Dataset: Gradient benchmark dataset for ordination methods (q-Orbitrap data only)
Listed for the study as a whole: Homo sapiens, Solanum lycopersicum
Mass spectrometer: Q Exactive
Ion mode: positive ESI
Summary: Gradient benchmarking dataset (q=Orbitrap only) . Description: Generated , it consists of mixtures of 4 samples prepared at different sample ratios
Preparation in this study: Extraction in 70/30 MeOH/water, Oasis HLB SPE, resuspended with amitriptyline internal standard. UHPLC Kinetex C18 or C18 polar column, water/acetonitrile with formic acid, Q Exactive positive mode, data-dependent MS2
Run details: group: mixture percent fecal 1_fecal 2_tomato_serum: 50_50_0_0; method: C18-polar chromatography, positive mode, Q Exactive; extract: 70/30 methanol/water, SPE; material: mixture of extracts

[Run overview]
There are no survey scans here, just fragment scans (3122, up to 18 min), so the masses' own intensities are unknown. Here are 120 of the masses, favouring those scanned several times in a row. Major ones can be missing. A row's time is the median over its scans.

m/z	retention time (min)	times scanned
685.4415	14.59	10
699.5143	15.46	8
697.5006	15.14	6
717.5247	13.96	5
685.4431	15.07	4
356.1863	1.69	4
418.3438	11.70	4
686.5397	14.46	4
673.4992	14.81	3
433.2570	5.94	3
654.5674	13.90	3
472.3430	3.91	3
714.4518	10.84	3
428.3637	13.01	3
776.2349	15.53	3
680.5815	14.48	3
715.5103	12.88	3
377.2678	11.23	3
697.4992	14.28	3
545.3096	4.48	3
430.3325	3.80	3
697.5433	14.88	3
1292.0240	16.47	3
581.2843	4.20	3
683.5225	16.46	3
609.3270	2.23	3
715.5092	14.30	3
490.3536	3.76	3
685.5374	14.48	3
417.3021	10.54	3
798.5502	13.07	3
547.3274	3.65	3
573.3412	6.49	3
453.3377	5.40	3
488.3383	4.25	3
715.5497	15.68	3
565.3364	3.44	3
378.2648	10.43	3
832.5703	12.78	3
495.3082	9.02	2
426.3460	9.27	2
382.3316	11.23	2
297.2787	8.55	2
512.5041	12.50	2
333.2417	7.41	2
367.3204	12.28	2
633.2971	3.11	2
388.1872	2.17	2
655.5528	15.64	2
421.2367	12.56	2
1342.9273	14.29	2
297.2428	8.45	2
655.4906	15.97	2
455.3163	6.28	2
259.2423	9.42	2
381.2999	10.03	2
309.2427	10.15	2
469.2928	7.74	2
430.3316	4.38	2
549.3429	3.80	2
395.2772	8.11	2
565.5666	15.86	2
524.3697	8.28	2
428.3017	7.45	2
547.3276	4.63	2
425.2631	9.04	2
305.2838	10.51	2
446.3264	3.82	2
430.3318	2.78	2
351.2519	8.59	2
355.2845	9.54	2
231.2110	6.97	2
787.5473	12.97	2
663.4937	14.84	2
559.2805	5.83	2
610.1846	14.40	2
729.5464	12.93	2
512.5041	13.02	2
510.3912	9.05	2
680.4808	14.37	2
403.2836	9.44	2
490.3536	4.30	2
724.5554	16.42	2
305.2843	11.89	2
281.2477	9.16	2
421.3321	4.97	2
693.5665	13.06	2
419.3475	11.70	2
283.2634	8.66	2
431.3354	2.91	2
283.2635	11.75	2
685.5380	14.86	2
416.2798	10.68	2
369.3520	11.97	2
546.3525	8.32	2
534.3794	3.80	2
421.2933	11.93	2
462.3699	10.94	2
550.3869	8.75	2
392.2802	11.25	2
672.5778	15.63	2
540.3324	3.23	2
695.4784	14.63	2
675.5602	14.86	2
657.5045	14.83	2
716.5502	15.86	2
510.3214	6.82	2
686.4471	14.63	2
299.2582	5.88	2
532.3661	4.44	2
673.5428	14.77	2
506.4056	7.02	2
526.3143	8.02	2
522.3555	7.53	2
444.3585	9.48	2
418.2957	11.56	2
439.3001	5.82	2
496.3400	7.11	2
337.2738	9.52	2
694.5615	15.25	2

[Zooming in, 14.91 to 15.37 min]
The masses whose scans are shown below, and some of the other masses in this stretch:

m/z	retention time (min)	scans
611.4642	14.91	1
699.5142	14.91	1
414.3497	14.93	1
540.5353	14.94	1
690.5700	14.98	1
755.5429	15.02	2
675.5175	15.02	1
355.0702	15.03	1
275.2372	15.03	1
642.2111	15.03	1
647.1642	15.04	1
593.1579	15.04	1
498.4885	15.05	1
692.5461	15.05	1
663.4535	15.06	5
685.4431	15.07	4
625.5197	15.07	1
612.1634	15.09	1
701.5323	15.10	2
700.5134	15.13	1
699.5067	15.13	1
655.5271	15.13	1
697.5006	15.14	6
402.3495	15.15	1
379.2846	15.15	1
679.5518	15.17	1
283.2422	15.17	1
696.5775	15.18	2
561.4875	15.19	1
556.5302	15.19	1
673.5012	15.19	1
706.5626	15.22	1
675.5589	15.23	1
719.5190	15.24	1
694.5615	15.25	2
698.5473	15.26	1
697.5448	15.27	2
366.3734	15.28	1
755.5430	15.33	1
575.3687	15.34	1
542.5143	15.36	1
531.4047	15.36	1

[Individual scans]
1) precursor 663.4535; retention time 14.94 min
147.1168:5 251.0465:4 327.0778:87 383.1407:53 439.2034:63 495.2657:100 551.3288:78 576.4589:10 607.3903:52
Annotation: Mass differences fit C4H8 to 607.3903. Low-mass fragments fit 147.1168 C11H15+.

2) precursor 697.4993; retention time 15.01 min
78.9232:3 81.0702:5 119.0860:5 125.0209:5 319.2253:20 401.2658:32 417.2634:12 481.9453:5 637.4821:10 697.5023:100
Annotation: Low-mass fragments fit 119.0860 C9H11+, 81.0702 C6H9+.

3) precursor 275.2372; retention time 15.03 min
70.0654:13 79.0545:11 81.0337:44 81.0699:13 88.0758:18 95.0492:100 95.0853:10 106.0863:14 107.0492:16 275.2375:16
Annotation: Low-mass fragments fit 107.0492 C7H7O+, 95.0853 C7H11+, 95.0492 C6H7O+, 81.0699 C6H9+, 81.0337 C5H5O+, 79.0545 C6H7+, 70.0654 C4H8N+.

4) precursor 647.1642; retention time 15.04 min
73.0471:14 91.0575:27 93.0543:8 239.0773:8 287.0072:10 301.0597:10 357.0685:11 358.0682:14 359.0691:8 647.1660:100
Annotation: Low-mass fragments fit 93.0543 C3H9O3+.

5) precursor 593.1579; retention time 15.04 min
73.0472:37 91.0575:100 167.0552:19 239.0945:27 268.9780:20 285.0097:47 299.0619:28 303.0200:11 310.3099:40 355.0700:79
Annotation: Reads as siloxane background ion.

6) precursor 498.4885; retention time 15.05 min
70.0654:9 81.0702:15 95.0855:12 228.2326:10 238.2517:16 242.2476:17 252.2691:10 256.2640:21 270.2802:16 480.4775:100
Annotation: Ion C31H64NO3+, likely [M+H]+ of C31H63NO3; structure open. Class: Sphingolipids.
Assigned peaks: 480.4775: C31H62NO2+ loss of H2O; 270.2802: C17H36NO+; 256.2640: C16H34NO+; 252.2691: C17H34N+; 242.2476: C15H32NO+; 228.2326: C14H30NO+; 95.0855: C7H11+; 81.0702: C6H9+; 70.0654: C4H8N+

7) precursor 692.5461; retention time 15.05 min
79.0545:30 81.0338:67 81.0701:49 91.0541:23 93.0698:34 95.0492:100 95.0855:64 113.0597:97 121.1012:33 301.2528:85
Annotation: Best formula C41H73NO7 as [M+H]+; not identified further.
Assigned peaks: 301.2528: C21H33O+; 113.0597: C6H9O2+; 95.0855: C7H11+; 95.0492: C6H7O+; 93.0698: C7H9+; 91.0541: C7H7+; 81.0701: C6H9+; 81.0338: C5H5O+; 79.0545: C6H7+

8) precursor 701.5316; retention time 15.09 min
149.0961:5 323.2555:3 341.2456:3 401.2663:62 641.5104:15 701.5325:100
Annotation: Mass differences fit C2H4O2 to 641.5104. Low-mass fragments fit 149.0961 C10H13O+.

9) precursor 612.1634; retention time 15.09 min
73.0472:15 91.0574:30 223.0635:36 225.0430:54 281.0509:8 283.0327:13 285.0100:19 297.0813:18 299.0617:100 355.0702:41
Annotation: Reads as siloxane background ion.

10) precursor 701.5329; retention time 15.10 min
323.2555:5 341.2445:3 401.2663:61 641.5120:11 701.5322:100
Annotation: Mass differences fit C2H4O2 to 641.5120.

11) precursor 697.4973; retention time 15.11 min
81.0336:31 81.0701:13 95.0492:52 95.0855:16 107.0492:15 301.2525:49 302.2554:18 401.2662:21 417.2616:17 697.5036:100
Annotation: Low-mass fragments fit 107.0492 C7H7O+, 95.0855 C7H11+, 95.0492 C6H7O+, 81.0701 C6H9+, 81.0336 C5H5O+.

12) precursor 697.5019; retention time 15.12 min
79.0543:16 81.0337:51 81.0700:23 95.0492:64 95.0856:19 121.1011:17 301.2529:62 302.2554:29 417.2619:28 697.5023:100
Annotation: Low-mass fragments fit 95.0856 C7H11+, 95.0492 C6H7O+, 81.0700 C6H9+, 81.0337 C5H5O+, 79.0543 C6H7+. Tentative formulas, best first: C36H74O10P+, score 0.44; C41H70NaO7+, score 0.23.

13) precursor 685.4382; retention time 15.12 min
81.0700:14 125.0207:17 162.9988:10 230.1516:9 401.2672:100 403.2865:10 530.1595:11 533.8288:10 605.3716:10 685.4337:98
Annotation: Best ion formula, uncertain: C42H63NaO4P+. Another ion of the same compound would help confirm this.

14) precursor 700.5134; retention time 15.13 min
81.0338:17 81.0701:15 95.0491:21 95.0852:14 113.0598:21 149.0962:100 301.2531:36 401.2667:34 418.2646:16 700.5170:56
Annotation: Low-mass fragments fit 149.0962 C10H13O+, 113.0598 C6H9O2+, 95.0852 C7H11+, 95.0491 C6H7O+, 81.0701 C6H9+, 81.0338 C5H5O+.

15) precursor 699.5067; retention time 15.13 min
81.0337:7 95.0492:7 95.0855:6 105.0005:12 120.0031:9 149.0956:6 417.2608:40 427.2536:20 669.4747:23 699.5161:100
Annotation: Low-mass fragments fit 95.0855 C7H11+, 95.0492 C6H7O+, 81.0337 C5H5O+.

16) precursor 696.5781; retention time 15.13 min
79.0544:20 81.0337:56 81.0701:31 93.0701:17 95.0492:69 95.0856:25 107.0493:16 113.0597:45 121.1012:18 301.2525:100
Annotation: Best ion formula, uncertain: C41H78NO7+.
Assigned peaks: 301.2525: C21H33O+; 113.0597: C6H9O2+; 107.0493: C7H7O+; 95.0856: C7H11+; 95.0492: C6H7O+; 93.0701: C7H9+; 81.0701: C6H9+; 81.0337: C5H5O+; 79.0544: C6H7+

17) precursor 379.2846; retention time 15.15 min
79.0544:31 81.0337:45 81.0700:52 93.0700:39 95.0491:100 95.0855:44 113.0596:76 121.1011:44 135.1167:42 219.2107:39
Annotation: [M+H]+ of C23H38O4; a weak lead is Persenone A, CCCCCC=CCC=CCCCCCC=CC(=O)CC(O)COC(C)=O or something close to it.
Assigned peaks: 219.2107: C16H27+; 113.0596: C6H9O2+; 95.0855: C7H11+; 95.0491: C6H7O+; 93.0700: C7H9+; 81.0700: C6H9+; 81.0337: C5H5O+; 79.0544: C6H7+
Candidates for C23H38O4 [M+H]+, with the chance of each: Persenone A, CCCCCC=CCC=CCCCCCC=CC(=O)CC(O)COC(C)=O 0.31; none of these 0.69

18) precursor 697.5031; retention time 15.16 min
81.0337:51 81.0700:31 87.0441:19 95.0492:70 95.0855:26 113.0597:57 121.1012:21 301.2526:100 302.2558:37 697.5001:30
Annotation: Low-mass fragments fit 113.0597 C6H9O2+, 95.0855 C7H11+, 95.0492 C6H7O+, 87.0441 C4H7O2+, 81.0700 C6H9+, 81.0337 C5H5O+. Tentative formulas, best first: C43H69O7+, score 0.33.

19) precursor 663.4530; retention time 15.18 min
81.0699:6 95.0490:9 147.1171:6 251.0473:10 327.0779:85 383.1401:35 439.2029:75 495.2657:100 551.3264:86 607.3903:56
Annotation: Mass differences fit C4H8 to 607.3903. Low-mass fragments fit 147.1171 C11H15+, 95.0490 C6H7O+, 81.0699 C6H9+.

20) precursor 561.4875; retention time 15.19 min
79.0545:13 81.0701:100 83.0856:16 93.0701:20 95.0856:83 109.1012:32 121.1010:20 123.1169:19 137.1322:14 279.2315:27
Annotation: Ion formula C36H65O4+; adduct and structure open. Class: Fatty Acyls.
Assigned peaks: 279.2315: C18H31O2+; 137.1322: C10H17+; 123.1169: C9H15+; 109.1012: C8H13+; 95.0856: C7H11+; 93.0701: C7H9+; 83.0856: C6H11+; 81.0701: C6H9+; 79.0545: C6H7+

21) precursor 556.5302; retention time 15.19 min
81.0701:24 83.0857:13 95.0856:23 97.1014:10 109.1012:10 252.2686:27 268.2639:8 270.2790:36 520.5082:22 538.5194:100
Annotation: Ion C34H70NO4+, likely [M+H]+ of C34H69NO4; structure open. Class: Sphingolipids.
Assigned peaks: 538.5194: C34H68NO3+ loss of H2O; 520.5082: C34H66NO2+ loss of 2 H2O; 270.2790: C17H36NO+; 268.2639: C17H34NO+; 252.2686: C17H34N+; 109.1012: C8H13+; 97.1014: C7H13+; 95.0856: C7H11+; 83.0857: C6H11+; 81.0701: C6H9+

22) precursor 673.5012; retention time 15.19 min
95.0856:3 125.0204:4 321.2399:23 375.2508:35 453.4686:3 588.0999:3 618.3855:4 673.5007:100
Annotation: Low-mass fragments fit 95.0856 C7H11+. Tentative formulas, best first: C39H70NaO7+, score 0.21.

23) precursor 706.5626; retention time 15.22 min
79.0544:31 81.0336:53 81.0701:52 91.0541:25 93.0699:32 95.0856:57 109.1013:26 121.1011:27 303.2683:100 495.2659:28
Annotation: Tentative formulas, best first: C42H76NO7+, score 0.75. If right, neutral C42H75NO7, [M+H]+. Assuming C42H76NO7+: fragments: 303.2683 C21H35O+, 109.1013 C8H13+, 95.0856 C7H11+, 93.0699 C7H9+, 91.0541 C7H7+, 81.0701 C6H9+, 81.0336 C5H5O+, 79.0544 C6H7+.

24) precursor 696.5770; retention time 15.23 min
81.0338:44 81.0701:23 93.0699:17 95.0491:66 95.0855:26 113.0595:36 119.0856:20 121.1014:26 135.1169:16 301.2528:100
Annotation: Best ion formula, uncertain: C41H78NO7+.
Assigned peaks: 301.2528: C21H33O+; 119.0856: C9H11+; 113.0595: C6H9O2+; 95.0855: C7H11+; 95.0491: C6H7O+; 93.0699: C7H9+; 81.0701: C6H9+; 81.0338: C5H5O+

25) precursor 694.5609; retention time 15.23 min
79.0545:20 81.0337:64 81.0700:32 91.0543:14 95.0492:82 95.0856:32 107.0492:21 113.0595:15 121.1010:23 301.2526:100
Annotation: Best ion formula, uncertain: C41H76NO7+. Another ion of the same compound would help confirm this.
Assigned peaks: 301.2526: C21H33O+; 113.0595: C6H9O2+; 107.0492: C7H7O+; 95.0856: C7H11+; 95.0492: C6H7O+; 91.0543: C7H7+; 81.0700: C6H9+; 81.0337: C5H5O+; 79.0545: C6H7+

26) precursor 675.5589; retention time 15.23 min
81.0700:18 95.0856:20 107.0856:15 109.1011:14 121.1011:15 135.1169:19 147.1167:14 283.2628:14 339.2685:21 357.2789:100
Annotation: Ion C42H75O6+, likely [M+H]+ of C42H74O6; structure open. A better scan would help confirm this.
Assigned peaks: 357.2789: C24H37O2+; 339.2685: C24H35O+; 283.2628: C18H35O2+; 147.1167: C11H15+; 109.1011: C8H13+; 107.0856: C8H11+; 95.0856: C7H11+; 81.0700: C6H9+
Candidates for C42H74O6 [M+H]+, with the chance of each: CCCCCCC(O)CCCCCCCCCCC(=O)OC1CCC2(C)C(CCC3C2CC(O)C2(C)C(C(C)CCC(=O)O)CCC32)C1 (in silico) 0.06; CCCCCCC(O)CCCCCCCCCCC(=O)OC1CCC2(C)C(C1)CC(O)C1C2CCC2(C)C(C(C)CCC(=O)O)CCC12 (in silico) 0.04; none of these 0.90

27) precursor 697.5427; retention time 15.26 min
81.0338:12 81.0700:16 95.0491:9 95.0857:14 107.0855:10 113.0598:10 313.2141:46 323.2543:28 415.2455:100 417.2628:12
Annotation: Low-mass fragments fit 113.0598 C6H9O2+, 107.0855 C8H11+, 95.0857 C7H11+, 95.0491 C6H7O+, 81.0700 C6H9+, 81.0338 C5H5O+.

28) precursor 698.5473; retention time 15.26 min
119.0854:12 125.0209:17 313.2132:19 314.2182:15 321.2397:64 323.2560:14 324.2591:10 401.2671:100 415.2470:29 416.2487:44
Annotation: Low-mass fragments fit 119.0854 C9H11+.

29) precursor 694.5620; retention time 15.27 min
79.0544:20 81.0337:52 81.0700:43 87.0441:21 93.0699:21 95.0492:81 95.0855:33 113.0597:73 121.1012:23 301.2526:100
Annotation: Best ion formula, uncertain: C41H76NO7+. Another ion of the same compound would help confirm this.
Assigned peaks: 301.2526: C21H33O+; 113.0597: C6H9O2+; 95.0855: C7H11+; 95.0492: C6H7O+; 93.0699: C7H9+; 87.0441: C4H7O2+; 81.0700: C6H9+; 81.0337: C5H5O+; 79.0544: C6H7+

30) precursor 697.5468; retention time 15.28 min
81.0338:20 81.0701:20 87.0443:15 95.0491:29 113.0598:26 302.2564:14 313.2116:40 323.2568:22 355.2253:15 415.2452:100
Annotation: Low-mass fragments fit 113.0598 C6H9O2+, 95.0491 C6H7O+, 87.0443 C4H7O2+, 81.0701 C6H9+, 81.0338 C5H5O+.

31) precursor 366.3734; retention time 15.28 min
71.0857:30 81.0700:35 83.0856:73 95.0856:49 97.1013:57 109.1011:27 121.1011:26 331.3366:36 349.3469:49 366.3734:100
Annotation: Ion C24H48NO+, likely [M+H]+ of C24H47NO; structure open. Class: Fatty Acyls.
Assigned peaks: 366.3734: C24H48NO+ precursor; 349.3469: C24H45O+ loss of NH3; 331.3366: C24H43+ loss of H2O + NH3; 109.1011: C8H13+; 97.1013: C7H13+; 95.0856: C7H11+; 83.0856: C6H11+; 81.0700: C6H9+; 71.0857: C5H11+

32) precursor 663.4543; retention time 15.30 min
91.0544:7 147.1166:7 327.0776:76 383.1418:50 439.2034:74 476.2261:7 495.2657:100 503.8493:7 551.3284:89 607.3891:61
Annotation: Tentative formulas, best first: C42H64O4P+, score 0.61. If right, neutral C42H63O4P, [M+H]+. Assuming C42H64O4P+: assigned product ions: 551.3284 C34H48O4P+, 495.2657 C30H40O4P+, 439.2034 C26H32O4P+, 383.1418 C22H24O4P+, 327.0776 C18H16O4P+, 147.1166 C11H15+, 91.0544 C7H7+.

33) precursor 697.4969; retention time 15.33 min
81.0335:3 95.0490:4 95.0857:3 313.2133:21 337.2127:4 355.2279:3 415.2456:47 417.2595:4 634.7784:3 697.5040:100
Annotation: Low-mass fragments fit 95.0857 C7H11+, 95.0490 C6H7O+, 81.0335 C5H5O+.

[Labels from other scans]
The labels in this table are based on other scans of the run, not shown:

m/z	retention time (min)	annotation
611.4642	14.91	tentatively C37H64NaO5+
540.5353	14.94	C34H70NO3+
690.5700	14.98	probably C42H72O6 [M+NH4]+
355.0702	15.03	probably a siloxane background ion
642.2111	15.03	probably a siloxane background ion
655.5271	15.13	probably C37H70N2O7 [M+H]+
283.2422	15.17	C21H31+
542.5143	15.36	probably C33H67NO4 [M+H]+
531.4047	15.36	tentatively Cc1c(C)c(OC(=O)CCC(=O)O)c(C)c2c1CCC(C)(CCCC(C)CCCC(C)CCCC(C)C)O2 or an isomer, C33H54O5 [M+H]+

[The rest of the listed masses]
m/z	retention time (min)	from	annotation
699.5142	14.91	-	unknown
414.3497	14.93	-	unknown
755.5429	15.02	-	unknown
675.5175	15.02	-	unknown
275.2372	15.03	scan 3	unknown
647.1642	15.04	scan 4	unknown
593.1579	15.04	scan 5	probably a siloxane background ion
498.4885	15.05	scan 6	probably C31H63NO3 [M+H]+
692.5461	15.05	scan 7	probably C41H73NO7 [M+H]+
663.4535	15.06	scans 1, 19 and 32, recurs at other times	unknown (perhaps background, or a peak's tail)
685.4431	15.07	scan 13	tentatively C42H63NaO4P+
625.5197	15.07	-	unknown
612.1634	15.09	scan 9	probably a siloxane background ion
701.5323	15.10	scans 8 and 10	unknown
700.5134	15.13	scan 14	unknown
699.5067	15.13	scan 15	unknown
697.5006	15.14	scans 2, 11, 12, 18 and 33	unknown
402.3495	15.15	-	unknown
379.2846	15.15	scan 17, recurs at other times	tentatively Persenone A or an isomer, C23H38O4 [M+H]+ (perhaps background, or a peak's tail)
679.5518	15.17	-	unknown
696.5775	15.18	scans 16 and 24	tentatively C41H78NO7+
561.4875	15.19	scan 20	C36H65O4+
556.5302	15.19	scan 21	probably C34H69NO4 [M+H]+
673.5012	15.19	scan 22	unknown
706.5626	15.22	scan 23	unknown
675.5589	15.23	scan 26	probably C42H74O6 [M+H]+
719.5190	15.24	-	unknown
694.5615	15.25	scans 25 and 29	tentatively C41H76NO7+
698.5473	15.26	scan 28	unknown
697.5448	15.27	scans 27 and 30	unknown
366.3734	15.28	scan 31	probably C24H47NO [M+H]+
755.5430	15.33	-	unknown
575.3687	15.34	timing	probably [M+2Na-H]+ of the molecule that gives 531.4047 (C33H54O5)

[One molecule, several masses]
- At 15.36 min, 2 masses probably come from one molecule, tentatively Cc1c(C)c(OC(=O)CCC(=O)O)c(C)c2c1CCC(C)(CCCC(C)CCCC(C)CCCC(C)C)O2 or an isomer (C33H54O5): 531.4047 [M+H]+ and 575.3687 [M+2Na-H]+.